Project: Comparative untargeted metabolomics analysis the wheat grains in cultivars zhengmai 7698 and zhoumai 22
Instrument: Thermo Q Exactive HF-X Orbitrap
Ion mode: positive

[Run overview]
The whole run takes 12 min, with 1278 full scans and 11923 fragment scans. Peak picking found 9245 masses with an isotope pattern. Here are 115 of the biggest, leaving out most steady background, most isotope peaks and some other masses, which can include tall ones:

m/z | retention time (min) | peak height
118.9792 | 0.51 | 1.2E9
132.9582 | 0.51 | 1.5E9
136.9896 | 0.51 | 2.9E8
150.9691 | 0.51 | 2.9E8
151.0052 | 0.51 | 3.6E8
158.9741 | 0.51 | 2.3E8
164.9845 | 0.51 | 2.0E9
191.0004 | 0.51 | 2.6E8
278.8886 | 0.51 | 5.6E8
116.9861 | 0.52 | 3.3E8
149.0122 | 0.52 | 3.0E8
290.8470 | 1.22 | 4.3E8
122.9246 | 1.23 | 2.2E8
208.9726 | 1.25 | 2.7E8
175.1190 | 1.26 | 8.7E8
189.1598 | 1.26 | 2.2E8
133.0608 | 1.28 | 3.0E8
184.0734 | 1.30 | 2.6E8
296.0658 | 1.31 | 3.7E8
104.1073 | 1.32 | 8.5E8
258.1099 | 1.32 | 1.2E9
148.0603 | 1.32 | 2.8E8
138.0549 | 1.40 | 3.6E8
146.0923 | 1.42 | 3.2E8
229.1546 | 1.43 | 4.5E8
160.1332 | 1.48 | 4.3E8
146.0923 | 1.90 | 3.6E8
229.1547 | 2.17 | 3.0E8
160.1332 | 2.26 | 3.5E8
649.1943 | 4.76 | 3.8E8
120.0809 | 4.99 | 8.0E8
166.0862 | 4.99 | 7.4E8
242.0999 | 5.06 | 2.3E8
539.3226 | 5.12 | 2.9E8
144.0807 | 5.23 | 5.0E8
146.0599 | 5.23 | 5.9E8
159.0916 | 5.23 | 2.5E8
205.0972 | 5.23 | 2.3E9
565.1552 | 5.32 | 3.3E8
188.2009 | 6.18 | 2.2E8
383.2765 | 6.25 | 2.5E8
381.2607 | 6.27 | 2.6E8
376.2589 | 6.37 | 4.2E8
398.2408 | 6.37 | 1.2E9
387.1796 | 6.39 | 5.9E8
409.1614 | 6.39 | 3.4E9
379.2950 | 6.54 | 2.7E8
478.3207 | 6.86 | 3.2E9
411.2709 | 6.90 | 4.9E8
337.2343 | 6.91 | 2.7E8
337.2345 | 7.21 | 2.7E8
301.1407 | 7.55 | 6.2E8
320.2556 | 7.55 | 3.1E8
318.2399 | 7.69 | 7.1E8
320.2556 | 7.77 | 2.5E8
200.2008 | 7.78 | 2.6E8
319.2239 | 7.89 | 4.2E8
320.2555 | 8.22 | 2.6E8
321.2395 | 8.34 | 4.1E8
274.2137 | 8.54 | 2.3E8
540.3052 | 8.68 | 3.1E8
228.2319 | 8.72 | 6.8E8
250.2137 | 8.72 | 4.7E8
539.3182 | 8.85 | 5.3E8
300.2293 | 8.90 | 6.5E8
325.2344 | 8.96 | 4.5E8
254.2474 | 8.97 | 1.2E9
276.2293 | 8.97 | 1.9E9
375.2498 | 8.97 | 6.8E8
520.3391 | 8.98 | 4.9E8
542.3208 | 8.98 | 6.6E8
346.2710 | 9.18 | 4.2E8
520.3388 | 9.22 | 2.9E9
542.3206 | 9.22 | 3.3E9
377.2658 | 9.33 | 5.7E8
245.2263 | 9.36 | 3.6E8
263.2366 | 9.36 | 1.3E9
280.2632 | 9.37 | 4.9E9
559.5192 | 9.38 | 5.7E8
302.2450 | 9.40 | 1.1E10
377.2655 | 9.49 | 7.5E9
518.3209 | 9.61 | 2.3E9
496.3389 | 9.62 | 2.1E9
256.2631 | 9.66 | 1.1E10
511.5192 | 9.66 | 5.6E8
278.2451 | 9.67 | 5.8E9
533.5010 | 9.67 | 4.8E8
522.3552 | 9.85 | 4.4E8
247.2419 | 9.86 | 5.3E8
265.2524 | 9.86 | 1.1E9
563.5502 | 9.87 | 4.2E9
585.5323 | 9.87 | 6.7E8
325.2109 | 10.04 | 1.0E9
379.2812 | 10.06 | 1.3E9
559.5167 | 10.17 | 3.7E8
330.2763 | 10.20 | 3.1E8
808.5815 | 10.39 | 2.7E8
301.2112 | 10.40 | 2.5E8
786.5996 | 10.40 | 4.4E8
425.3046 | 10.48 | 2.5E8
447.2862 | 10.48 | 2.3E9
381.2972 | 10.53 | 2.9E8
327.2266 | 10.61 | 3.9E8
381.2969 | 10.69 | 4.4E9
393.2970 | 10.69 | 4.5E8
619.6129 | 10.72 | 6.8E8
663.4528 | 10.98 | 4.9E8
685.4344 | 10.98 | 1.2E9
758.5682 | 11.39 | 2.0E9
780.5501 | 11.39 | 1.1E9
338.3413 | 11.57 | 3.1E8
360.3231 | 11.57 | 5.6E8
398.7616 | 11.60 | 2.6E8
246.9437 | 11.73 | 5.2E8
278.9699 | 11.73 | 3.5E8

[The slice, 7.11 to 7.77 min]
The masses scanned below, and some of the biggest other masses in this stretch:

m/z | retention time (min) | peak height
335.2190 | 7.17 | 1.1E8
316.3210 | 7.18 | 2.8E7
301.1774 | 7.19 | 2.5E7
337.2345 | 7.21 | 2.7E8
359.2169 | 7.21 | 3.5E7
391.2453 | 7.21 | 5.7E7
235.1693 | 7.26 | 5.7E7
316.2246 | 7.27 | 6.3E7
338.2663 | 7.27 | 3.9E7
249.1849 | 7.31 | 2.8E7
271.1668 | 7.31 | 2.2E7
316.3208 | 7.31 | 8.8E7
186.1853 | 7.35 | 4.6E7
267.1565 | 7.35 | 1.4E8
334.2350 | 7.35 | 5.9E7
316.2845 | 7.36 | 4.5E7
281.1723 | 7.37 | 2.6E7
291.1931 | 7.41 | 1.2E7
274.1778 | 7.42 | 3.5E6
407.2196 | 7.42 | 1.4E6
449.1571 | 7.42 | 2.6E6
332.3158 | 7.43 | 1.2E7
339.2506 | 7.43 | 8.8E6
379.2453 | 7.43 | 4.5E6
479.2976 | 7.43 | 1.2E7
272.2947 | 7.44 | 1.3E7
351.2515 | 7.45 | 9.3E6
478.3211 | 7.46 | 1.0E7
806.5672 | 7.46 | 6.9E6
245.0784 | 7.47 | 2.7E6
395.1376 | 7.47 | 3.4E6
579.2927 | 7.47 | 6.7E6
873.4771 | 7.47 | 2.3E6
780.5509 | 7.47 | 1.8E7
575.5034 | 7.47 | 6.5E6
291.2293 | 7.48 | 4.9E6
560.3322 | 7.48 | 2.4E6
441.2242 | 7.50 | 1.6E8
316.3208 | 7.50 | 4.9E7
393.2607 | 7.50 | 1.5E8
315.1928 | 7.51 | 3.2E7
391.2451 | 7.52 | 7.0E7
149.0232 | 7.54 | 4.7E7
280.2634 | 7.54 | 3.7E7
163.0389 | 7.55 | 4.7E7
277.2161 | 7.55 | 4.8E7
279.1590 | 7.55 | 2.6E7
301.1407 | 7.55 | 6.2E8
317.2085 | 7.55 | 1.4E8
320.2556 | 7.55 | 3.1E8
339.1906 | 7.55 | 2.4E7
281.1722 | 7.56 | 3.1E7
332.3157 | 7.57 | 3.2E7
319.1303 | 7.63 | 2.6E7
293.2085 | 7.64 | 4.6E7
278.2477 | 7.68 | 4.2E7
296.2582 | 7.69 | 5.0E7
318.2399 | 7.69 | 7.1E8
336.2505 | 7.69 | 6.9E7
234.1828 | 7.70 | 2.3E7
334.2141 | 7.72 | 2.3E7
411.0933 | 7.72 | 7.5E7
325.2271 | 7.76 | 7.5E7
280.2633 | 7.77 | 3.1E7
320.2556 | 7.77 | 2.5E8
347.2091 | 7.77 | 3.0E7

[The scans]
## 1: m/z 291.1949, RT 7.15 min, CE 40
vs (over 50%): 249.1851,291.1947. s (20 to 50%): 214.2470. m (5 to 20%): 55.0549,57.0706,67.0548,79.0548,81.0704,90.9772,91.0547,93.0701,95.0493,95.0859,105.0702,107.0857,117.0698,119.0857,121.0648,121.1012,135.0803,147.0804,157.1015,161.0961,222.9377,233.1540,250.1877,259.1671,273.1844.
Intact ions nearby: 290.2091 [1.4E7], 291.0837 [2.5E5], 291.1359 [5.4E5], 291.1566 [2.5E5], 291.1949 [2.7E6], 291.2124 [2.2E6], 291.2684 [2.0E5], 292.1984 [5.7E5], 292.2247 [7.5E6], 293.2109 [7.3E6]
Composition C18H27O3+; not identified further. Estimated probability 0.97.
Peak formulas, by exact mass: 55.0549 C4H7+; 57.0706 C4H9+; 67.0548 C5H7+; 79.0548 C6H7+; 81.0704 C6H9+; 91.0547 C7H7+; 93.0701 C7H9+; 95.0493 C6H7O+; 95.0859 C7H11+; 105.0702 C8H9+; 107.0857 C8H11+; 117.0698 C9H9+; 119.0857 C9H11+; 121.0648 C8H9O+; 121.1012 C9H13+; 135.0803 C9H11O+; 147.0804 C10H11O+; 157.1015 C12H13+; 161.0961 C11H13O+; 233.1540 C15H21O2+; 249.1851 C16H25O2+; 273.1844 C18H25O2+; 291.1947 C18H27O3+ precursor

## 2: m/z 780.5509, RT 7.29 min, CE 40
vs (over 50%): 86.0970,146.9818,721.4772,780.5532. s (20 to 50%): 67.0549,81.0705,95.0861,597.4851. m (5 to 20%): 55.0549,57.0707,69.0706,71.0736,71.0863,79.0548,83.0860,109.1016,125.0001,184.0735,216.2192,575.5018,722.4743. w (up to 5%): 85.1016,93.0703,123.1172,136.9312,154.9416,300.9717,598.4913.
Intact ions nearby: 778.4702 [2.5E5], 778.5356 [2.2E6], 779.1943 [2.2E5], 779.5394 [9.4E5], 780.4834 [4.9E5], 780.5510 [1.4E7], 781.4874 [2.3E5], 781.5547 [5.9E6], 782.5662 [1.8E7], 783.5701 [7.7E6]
Composition C42H80NNaO8P+; not identified further. Estimated probability 0.96. Likely class: Glycerophospholipids.
Peak formulas, by exact mass: 55.0549 C4H7+; 57.0707 C4H9+; 67.0549 C5H7+; 69.0706 C5H9+; 71.0863 C5H11+; 79.0548 C6H7+; 81.0705 C6H9+; 83.0860 C6H11+; 85.1016 C6H13+; 86.0970 C5H12N+; 93.0703 C7H9+; 95.0861 C7H11+; 109.1016 C8H13+; 146.9818 C2H5NaO4P+; 575.5018 C35H68NaO4+; 721.4772 C39H71NaO8P+; 722.4743 C38H70NNaO8P+; 780.5532 C42H80NNaO8P+ precursor

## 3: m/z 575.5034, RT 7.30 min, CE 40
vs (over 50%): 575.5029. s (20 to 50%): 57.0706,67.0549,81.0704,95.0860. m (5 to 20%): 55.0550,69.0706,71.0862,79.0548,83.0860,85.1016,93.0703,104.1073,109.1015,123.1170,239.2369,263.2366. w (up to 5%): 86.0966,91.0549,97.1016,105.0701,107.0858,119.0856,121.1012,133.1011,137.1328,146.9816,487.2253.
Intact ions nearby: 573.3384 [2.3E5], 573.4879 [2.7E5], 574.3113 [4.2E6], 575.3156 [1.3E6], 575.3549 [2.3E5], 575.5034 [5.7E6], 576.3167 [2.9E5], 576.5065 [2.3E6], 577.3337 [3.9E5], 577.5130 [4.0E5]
Likely formula C37H68O5 ([M+H-H2O]+, ion C37H67O4+). Estimated probability 0.93. Likely class: Glycerolipids.
Peak formulas, by exact mass: 55.0550 C4H7+; 57.0706 C4H9+; 67.0549 C5H7+; 69.0706 C5H9+; 71.0862 C5H11+; 79.0548 C6H7+; 81.0704 C6H9+; 83.0860 C6H11+; 85.1016 C6H13+; 91.0549 C7H7+; 93.0703 C7H9+; 95.0860 C7H11+; 97.1016 C7H13+; 105.0701 C8H9+; 107.0858 C8H11+; 109.1015 C8H13+; 119.0856 C9H11+; 121.1012 C9H13+; 123.1170 C9H15+; 133.1011 C10H13+; 137.1328 C10H17+; 239.2369 C16H31O+; 263.2366 C18H31O+; 575.5029 C37H67O4+ precursor

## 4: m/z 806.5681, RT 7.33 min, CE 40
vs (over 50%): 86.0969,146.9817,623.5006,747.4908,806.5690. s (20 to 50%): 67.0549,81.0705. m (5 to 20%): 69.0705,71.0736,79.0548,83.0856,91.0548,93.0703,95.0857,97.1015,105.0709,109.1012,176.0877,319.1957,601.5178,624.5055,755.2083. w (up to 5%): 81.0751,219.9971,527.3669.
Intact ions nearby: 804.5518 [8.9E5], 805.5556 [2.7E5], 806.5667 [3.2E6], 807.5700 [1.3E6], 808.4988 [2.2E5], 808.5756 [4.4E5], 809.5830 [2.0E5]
Likely formula C44H82NO8P ([M+Na]+, ion C44H82NNaO8P+). Estimated probability 0.82. Likely class: Glycerophospholipids.
Peak formulas, by exact mass: 67.0549 C5H7+; 69.0705 C5H9+; 79.0548 C6H7+; 81.0705 C6H9+; 83.0856 C6H11+; 86.0969 C5H12N+; 91.0548 C7H7+; 93.0703 C7H9+; 95.0857 C7H11+; 97.1015 C7H13+; 105.0709 C8H9+; 109.1012 C8H13+; 146.9817 C2H5NaO4P+; 806.5690 C44H82NNaO8P+ precursor

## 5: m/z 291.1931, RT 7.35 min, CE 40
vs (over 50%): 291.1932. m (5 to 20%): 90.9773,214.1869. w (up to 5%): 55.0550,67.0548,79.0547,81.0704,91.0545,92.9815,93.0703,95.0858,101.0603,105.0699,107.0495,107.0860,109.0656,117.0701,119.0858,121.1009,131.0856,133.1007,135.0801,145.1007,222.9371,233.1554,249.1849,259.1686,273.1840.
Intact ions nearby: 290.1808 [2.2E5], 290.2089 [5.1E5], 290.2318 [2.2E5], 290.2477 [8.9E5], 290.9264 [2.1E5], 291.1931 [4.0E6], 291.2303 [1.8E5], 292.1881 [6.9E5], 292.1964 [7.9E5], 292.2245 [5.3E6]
Losses from the precursor: H2O to 273.1840, CH4O to 259.1686. By mass alone: 133.1007 C10H13+, 121.1009 C9H13+, 109.0656 C7H9O+, 107.0860 C8H11+, 101.0603 C5H9O2+, 95.0858 C7H11+, 93.0703 C7H9+, 91.0545 C7H7+, 81.0704 C6H9+, 79.0547 C6H7+, 67.0548 C5H7+, 55.0550 C4H7+. Often a marker: 91.0545 (benzyl or tropylium); isomers are possible. No formula scored well. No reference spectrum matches.

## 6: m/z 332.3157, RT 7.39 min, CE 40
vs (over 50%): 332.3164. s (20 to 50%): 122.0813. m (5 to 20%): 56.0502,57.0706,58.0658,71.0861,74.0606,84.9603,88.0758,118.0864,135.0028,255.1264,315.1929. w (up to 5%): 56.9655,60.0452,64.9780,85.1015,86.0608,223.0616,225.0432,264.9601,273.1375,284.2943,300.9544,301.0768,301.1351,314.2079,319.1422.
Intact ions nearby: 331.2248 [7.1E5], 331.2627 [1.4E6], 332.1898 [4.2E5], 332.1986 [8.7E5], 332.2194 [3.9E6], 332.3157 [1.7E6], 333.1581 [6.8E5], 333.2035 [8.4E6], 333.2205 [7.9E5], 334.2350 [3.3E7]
Composition C19H42NO3+; not identified further. Estimated probability 0.95.
Peak formulas, by exact mass: 56.0502 C3H6N+; 57.0706 C4H9+; 58.0658 C3H8N+; 60.0452 C2H6NO+; 71.0861 C5H11+; 74.0606 C3H8NO+; 85.1015 C6H13+; 86.0608 C4H8NO+; 88.0758 C4H10NO+; 118.0864 C5H12NO2+; 122.0813 C4H12NO3+; 284.2943 C18H38NO+; 332.3164 C19H42NO3+ precursor
Possible structures for C19H42NO3 [M]+ (probability): CCCCCCCCCCCCCCC[N+](O)(CCO)CCO (in silico): 0.15; something else: 0.85

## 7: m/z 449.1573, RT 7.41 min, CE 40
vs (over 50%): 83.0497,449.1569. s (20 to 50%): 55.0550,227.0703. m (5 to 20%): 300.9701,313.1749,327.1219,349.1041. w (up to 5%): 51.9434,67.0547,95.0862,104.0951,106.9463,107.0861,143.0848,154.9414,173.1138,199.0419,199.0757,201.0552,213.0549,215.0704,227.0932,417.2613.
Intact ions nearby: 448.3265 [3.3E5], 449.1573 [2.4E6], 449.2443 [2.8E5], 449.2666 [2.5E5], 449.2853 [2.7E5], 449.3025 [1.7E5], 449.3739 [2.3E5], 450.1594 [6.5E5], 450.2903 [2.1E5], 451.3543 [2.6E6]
Likely formula C24H26O7 ([M+Na]+, ion C24H26NaO7+). Estimated probability 0.96.
Peak formulas, by exact mass: 55.0550 C4H7+; 83.0497 C5H7O+; 199.0757 C13H11O2+; 201.0552 C12H9O3+; 215.0704 C13H11O3+; 227.0703 C14H11O3+; 327.1219 C17H20NaO5+; 349.1041 C19H18NaO5+; 449.1569 C24H26NaO7+ precursor
Possible structures for C24H26O7 [M+Na]+ (probability): CC=C(C)C(=O)OC1c2c(ccc3ccc(=O)oc23)OC(C)(C)C1OC(=O)C(C)=CC: 0.17; CC(C)=CC(=O)OC1c2c(ccc3ccc(=O)oc23)OC(C)(C)C1OC(=O)C=C(C)C: 0.13; Calipteryxin, CC=C(C)C(=O)OC1C(OC(=O)C=C(C)C)c2c(ccc3ccc(=O)oc23)OC1(C)C: 0.10; Decursidin, CC(C)=CC(=O)OC1c2cc3ccc(=O)oc3cc2OC(C)(C)C1OC(=O)C=C(C)C: 0.04; CCC=CC(=O)OC1c2c(ccc3ccc(=O)oc23)OC(C)(C)C1OC(=O)C=CCC: 0.04; something else: 0.52

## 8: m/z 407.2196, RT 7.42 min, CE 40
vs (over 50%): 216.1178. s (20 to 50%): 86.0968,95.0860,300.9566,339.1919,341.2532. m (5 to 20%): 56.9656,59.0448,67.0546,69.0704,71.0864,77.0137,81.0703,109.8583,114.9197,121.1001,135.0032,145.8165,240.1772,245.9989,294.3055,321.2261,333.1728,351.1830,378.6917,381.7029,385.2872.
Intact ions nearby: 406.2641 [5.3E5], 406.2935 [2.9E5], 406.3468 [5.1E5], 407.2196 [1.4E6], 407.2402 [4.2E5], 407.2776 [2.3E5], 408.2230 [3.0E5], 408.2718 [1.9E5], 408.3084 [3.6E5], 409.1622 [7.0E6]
By mass alone: 95.0860 C7H11+, 86.0968 C5H12N+, 81.0703 C6H9+, 71.0864 C5H11+, 69.0704 C5H9+, 67.0546 C5H7+. Often a marker: 86.0968 (leucine or isoleucine immonium); isomers are possible. No formula scored well. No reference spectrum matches.

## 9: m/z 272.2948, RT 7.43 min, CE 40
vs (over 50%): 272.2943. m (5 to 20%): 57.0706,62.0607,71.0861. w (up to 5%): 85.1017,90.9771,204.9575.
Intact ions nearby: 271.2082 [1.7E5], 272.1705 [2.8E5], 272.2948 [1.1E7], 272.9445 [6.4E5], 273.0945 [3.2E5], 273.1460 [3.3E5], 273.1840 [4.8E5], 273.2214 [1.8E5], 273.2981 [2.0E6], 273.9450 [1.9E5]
Composition C17H38NO+; not identified further. Estimated probability 1.00.
Peak formulas, by exact mass: 57.0706 C4H9+; 62.0607 C2H8NO+; 71.0861 C5H11+; 85.1017 C6H13+; 272.2943 C17H38NO+ precursor

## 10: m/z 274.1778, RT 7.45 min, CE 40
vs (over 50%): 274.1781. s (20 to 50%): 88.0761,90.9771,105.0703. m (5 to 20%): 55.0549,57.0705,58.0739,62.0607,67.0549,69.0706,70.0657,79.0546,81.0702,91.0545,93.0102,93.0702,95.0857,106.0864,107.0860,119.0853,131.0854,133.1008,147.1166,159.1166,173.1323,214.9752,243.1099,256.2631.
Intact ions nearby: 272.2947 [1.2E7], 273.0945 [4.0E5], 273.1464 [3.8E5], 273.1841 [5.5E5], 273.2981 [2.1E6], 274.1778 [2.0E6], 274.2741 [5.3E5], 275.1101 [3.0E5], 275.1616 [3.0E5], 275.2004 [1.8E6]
Best ion formula, uncertain: C15H25NNaO2+. Estimated probability 0.63.
Peak formulas, by exact mass: 55.0549 C4H7+; 57.0705 C4H9+; 62.0607 C2H8NO+; 67.0549 C5H7+; 69.0706 C5H9+; 70.0657 C4H8N+; 79.0546 C6H7+; 81.0702 C6H9+; 88.0761 C4H10NO+; 91.0545 C7H7+; 93.0702 C7H9+; 95.0857 C7H11+; 105.0703 C8H9+; 106.0864 C4H12NO2+; 107.0860 C8H11+; 119.0853 C9H11+; 131.0854 C10H11+; 133.1008 C10H13+; 147.1166 C11H15+; 159.1166 C12H15+; 173.1323 C13H17+; 274.1781 C15H25NNaO2+ precursor

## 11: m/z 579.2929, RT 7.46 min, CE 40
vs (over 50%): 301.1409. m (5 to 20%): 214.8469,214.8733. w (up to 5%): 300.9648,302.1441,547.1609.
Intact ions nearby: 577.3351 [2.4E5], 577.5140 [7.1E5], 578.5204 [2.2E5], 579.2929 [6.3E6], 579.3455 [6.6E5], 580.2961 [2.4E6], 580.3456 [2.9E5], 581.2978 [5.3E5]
Composition C32H44NaO8+; not identified further. Estimated probability 0.91.
Peak formulas, by exact mass: 301.1409 C16H22NaO4+

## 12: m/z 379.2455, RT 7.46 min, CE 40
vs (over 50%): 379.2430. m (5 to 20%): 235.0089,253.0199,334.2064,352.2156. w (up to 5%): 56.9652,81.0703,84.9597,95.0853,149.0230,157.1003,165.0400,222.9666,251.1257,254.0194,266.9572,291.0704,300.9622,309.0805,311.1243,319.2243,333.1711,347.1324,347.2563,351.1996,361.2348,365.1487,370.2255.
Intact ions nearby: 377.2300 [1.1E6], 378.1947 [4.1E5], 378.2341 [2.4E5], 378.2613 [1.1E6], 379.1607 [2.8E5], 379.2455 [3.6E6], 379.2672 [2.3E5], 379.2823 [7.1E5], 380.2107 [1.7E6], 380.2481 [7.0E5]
Losses from the precursor: H2O to 361.2348, C2H4O2 to 319.2243. By mass alone: 95.0853 C7H11+, 81.0703 C6H9+. No formula scored well. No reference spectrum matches.

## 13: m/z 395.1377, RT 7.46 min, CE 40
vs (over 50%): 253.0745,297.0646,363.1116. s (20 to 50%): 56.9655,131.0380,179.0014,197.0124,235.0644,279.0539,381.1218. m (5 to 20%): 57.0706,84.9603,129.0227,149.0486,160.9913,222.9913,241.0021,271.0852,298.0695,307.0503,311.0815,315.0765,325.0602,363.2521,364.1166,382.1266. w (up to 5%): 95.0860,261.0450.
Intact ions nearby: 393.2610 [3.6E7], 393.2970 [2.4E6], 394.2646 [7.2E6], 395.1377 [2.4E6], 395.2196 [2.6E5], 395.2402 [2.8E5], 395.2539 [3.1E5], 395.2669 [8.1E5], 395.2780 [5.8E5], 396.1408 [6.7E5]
Likely calcium adduct ion: CaC18H27O7+. Estimated probability 0.51.

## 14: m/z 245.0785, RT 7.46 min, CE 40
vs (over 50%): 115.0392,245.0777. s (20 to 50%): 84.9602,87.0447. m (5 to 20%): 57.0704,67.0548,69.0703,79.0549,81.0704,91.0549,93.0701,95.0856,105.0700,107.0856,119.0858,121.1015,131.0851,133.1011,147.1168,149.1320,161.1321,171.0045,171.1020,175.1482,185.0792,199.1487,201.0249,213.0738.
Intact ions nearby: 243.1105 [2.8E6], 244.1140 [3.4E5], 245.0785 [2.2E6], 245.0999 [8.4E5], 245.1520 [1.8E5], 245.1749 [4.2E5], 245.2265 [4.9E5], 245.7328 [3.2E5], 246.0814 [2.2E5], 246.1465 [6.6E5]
By mass alone: 133.1011 C10H13+, 131.0851 C10H11+, 121.1015 C9H13+, 119.0858 C9H11+, 115.0392 C5H7O3+, 107.0856 C8H11+, 105.0700 C8H9+, 95.0856 C7H11+, 93.0701 C7H9+, 91.0549 C7H7+, 87.0447 C4H7O2+, 81.0704 C6H9+, 79.0549 C6H7+, 69.0703 C5H9+, 67.0548 C5H7+, 57.0704 C4H9+. Often a marker: 91.0549 (benzyl or tropylium); isomers are possible. No formula scored well. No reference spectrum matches. The spectrum may be mixed.

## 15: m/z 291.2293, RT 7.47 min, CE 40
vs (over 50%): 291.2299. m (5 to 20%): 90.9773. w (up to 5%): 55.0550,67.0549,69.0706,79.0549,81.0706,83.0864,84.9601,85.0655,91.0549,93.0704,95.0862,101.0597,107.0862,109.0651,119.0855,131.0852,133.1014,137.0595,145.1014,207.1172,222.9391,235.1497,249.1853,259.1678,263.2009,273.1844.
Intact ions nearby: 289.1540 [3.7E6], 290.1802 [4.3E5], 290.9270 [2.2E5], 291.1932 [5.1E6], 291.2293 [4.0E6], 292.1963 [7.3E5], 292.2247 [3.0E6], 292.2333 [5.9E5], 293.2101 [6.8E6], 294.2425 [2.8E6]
By mass alone: 95.0862 C7H11+, 91.0549 C7H7+, 85.0655 C5H9O+, 83.0864 C6H11+, 81.0706 C6H9+, 79.0549 C6H7+, 69.0706 C5H9+, 67.0549 C5H7+, 55.0550 C4H7+. Often a marker: 91.0549 (benzyl or tropylium); isomers are possible. No formula scored well. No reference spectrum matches. The spectrum may be mixed.

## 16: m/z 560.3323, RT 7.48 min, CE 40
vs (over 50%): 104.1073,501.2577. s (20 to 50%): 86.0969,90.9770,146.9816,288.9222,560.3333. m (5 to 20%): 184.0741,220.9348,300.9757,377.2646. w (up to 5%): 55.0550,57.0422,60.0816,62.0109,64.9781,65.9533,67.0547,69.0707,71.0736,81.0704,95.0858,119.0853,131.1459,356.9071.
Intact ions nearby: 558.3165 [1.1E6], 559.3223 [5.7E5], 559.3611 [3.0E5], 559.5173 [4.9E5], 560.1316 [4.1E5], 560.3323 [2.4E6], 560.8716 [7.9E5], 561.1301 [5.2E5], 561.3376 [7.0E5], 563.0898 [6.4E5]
A weak lead: LPC 18:1;O, C26H52NO8P, [M+Na]+. Estimated probability 0.61.
Peak formulas, by exact mass: 81.0704 C6H9+; 86.0969 C5H12N+; 95.0858 C7H11+; 104.1073 C5H14NO+; 146.9816 C2H5NaO4P+; 501.2577 C23H43NaO8P+; 560.3333 C26H52NNaO8P+ precursor

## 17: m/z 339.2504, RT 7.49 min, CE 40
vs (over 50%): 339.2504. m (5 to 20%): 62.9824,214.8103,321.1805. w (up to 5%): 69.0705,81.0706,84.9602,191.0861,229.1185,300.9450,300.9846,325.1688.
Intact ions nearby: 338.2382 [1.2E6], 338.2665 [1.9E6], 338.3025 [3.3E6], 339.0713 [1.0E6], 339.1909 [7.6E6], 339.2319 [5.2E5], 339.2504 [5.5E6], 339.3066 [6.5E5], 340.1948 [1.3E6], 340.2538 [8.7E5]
Best ion formula, uncertain: C18H36NaO4+. The spectrum may be mixed.

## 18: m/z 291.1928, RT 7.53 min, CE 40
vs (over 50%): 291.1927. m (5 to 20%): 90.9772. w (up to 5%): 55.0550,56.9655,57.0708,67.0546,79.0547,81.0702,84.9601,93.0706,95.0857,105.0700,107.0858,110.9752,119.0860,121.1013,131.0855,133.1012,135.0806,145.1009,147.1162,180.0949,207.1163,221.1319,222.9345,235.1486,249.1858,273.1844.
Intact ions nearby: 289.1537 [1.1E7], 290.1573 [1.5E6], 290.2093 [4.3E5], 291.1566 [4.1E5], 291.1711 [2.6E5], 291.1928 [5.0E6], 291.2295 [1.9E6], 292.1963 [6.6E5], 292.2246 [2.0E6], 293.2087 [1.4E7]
By mass alone: 121.1013 C9H13+, 107.0858 C8H11+, 95.0857 C7H11+, 93.0706 C7H9+, 81.0702 C6H9+, 79.0547 C6H7+, 67.0546 C5H7+, 57.0708 C4H9+, 55.0550 C4H7+. No formula scored well. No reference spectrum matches.

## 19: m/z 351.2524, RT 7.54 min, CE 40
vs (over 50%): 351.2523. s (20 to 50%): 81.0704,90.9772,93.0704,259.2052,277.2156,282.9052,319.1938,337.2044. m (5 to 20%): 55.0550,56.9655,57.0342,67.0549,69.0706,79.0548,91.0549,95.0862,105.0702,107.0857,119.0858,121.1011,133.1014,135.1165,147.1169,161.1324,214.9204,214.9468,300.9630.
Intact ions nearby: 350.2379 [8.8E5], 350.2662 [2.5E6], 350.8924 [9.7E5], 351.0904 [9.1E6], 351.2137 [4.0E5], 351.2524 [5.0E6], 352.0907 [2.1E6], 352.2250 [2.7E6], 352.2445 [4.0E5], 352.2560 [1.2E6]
Best ion formula, uncertain: C21H35O4+. The call may need more than this one scan. Estimated probability 0.69. The spectrum may be mixed.
Peak formulas, by exact mass: 55.0550 C4H7+; 57.0342 C3H5O+; 67.0549 C5H7+; 69.0706 C5H9+; 79.0548 C6H7+; 81.0704 C6H9+; 91.0549 C7H7+; 93.0704 C7H9+; 95.0862 C7H11+; 105.0702 C8H9+; 107.0857 C8H11+; 119.0858 C9H11+; 121.1011 C9H13+; 133.1014 C10H13+; 135.1165 C10H15+; 147.1169 C11H15+; 161.1324 C12H17+; 259.2052 C18H27O+; 277.2156 C18H29O2+; 351.2523 C21H35O4+ precursor
Possible structures for C21H34O4 [M+H]+ (probability): Tetrahydrocorticosterone, CC12CC(O)C3C(CCC4CC(O)CCC43C)C1CCC2C(=O)CO: 0.15; something else: 0.85

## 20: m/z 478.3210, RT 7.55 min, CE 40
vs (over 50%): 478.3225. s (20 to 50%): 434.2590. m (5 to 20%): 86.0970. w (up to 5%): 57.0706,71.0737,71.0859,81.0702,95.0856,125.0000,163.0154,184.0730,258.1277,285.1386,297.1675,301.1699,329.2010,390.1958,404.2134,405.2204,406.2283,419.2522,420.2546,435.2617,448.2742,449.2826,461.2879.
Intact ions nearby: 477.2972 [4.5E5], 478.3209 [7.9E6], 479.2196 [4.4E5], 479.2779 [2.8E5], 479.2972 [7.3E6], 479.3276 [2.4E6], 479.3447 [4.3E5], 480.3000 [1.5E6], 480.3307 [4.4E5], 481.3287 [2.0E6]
Tentatively CCN=C1C=CC(=C(c2ccc(N(CC)CC)cc2)c2ccc(N(CC)CC)cc2)c2ccccc21 (C33H39N3, [M+H]+). Estimated probability 0.69.
Peak formulas, by exact mass: 57.0706 C4H9+; 86.0970 C5H12N+; 285.1386 C20H17N2+; 329.2010 C23H25N2+; 434.2590 C30H32N3+; 448.2742 C31H34N3+; 449.2826 C31H35N3+•; 478.3225 C33H40N3+ precursor
Possible structures for C33H39N3 [M+H]+ (probability): CCN=C1C=CC(=C(c2ccc(N(CC)CC)cc2)c2ccc(N(CC)CC)cc2)c2ccccc21: 0.69; something else: 0.31

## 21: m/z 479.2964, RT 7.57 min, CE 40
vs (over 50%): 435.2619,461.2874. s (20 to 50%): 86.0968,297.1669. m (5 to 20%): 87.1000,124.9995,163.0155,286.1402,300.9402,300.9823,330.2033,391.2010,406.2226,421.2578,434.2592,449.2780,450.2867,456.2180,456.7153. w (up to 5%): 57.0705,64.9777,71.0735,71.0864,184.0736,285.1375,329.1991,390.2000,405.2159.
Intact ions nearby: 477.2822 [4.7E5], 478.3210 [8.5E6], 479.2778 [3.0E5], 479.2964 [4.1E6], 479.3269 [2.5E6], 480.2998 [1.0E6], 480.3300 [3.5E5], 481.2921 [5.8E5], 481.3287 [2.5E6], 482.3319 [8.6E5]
Losses from the precursor: H2O to 461.2874. By mass alone: 86.0968 C5H12N+. No formula scored well. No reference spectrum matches.

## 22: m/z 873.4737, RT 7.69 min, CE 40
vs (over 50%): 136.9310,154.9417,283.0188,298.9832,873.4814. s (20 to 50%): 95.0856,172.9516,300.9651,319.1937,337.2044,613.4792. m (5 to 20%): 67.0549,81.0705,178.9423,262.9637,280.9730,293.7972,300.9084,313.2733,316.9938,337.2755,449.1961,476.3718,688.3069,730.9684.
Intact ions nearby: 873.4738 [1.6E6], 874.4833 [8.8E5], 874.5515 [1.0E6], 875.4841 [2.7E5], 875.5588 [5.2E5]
By mass alone: 95.0856 C7H11+, 81.0705 C6H9+, 67.0549 C5H7+. No formula scored well. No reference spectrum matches.

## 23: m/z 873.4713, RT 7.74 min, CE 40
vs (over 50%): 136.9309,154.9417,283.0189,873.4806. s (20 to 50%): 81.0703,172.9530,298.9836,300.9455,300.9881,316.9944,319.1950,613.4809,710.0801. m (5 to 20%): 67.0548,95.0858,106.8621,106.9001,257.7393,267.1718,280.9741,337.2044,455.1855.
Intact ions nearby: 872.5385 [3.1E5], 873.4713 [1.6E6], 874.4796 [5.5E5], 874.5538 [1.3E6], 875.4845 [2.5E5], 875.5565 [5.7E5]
By mass alone: 95.0858 C7H11+, 81.0703 C6H9+, 67.0548 C5H7+. No formula scored well. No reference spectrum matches.

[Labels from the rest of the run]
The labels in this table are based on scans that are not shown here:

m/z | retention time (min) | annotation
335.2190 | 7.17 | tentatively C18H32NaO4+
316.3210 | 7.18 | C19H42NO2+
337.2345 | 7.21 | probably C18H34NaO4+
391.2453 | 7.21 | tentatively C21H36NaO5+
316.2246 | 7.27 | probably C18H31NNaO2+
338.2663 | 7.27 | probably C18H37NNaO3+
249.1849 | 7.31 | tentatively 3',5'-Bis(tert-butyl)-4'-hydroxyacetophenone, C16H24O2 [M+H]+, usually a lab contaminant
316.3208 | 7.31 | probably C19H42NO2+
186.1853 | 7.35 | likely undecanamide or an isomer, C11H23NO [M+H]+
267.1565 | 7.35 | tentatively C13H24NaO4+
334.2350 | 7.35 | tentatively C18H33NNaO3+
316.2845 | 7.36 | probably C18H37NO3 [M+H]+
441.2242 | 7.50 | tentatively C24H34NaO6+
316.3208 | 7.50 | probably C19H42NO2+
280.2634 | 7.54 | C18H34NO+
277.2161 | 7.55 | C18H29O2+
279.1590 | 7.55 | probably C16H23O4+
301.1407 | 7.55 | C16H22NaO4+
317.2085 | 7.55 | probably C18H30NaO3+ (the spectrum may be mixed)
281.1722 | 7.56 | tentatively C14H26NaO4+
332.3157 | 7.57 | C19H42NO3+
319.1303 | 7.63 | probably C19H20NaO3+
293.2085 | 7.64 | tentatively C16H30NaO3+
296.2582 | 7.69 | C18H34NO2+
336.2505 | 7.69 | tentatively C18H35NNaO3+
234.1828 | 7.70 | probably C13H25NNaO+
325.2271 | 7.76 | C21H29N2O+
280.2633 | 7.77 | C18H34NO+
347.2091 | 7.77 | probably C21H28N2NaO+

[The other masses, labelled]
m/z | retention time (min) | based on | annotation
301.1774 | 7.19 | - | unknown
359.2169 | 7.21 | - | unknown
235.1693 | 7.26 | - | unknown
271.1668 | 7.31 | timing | probably [M+Na]+ of the molecule that gives 249.1849 (tentatively 3',5'-Bis(tert-butyl)-4'-hydroxyacetophenone), usually a lab contaminant
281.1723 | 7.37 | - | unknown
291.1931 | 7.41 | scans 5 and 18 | unknown
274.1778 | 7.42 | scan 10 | tentatively C15H25NNaO2+
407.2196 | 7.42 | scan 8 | unknown
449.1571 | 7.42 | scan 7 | probably C24H26O7 [M+Na]+
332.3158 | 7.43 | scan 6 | C19H42NO3+
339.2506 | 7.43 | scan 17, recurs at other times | tentatively C18H36NaO4+ (the spectrum may be mixed) (perhaps background, or a peak's tail)
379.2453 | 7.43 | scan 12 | unknown
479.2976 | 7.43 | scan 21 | unknown
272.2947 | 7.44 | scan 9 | C17H38NO+
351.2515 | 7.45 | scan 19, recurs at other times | tentatively C21H35O4+ (the spectrum may be mixed) (perhaps background, or a peak's tail)
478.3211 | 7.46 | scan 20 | tentatively CCN=C1C=CC(=C(c2ccc(N(CC)CC)cc2)c2ccc(N(CC)CC)cc2)c2ccccc21, C33H39N3 [M+H]+, usually a lab contaminant
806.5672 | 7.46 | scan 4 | probably C44H82NO8P [M+Na]+
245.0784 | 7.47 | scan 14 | unknown
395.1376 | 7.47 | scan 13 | probably a calcium adduct ion
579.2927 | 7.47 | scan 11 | C32H44NaO8+
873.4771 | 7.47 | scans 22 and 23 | unknown
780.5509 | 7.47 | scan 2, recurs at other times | C42H80NNaO8P+ (perhaps background, or a peak's tail)
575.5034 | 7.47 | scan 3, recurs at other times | probably C37H68O5 [M+H-H2O]+ (perhaps background, or a peak's tail)
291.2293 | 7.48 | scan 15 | unknown
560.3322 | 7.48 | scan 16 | tentatively LPC 18:1;O, C26H52NO8P [M+Na]+
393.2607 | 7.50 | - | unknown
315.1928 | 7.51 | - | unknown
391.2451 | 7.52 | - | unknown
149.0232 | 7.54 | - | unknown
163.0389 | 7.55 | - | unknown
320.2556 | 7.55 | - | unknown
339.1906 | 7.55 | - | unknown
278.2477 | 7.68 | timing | probably [M+H-H2O]+ of the molecule that gives 296.2582 (C18H33NO2)
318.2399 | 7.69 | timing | probably [M+Na]+ of the molecule that gives 296.2582 (C18H33NO2)
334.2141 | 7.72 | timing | probably [M+K]+ of the molecule that gives 296.2582 (C18H33NO2)
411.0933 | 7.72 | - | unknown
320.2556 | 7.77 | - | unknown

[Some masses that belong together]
- At 7.31 min, 2 masses probably come from one molecule, tentatively 3',5'-Bis(tert-butyl)-4'-hydroxyacetophenone (C16H24O2), usually a lab contaminant: 249.1849 [M+H]+ and 271.1668 [M+Na]+.
- At 7.69 min, 4 masses probably come from one molecule, C18H33NO2: 296.2582 [M+H]+, 318.2399 [M+Na]+, 334.2141 [M+K]+ and 278.2477 [M+H-H2O]+.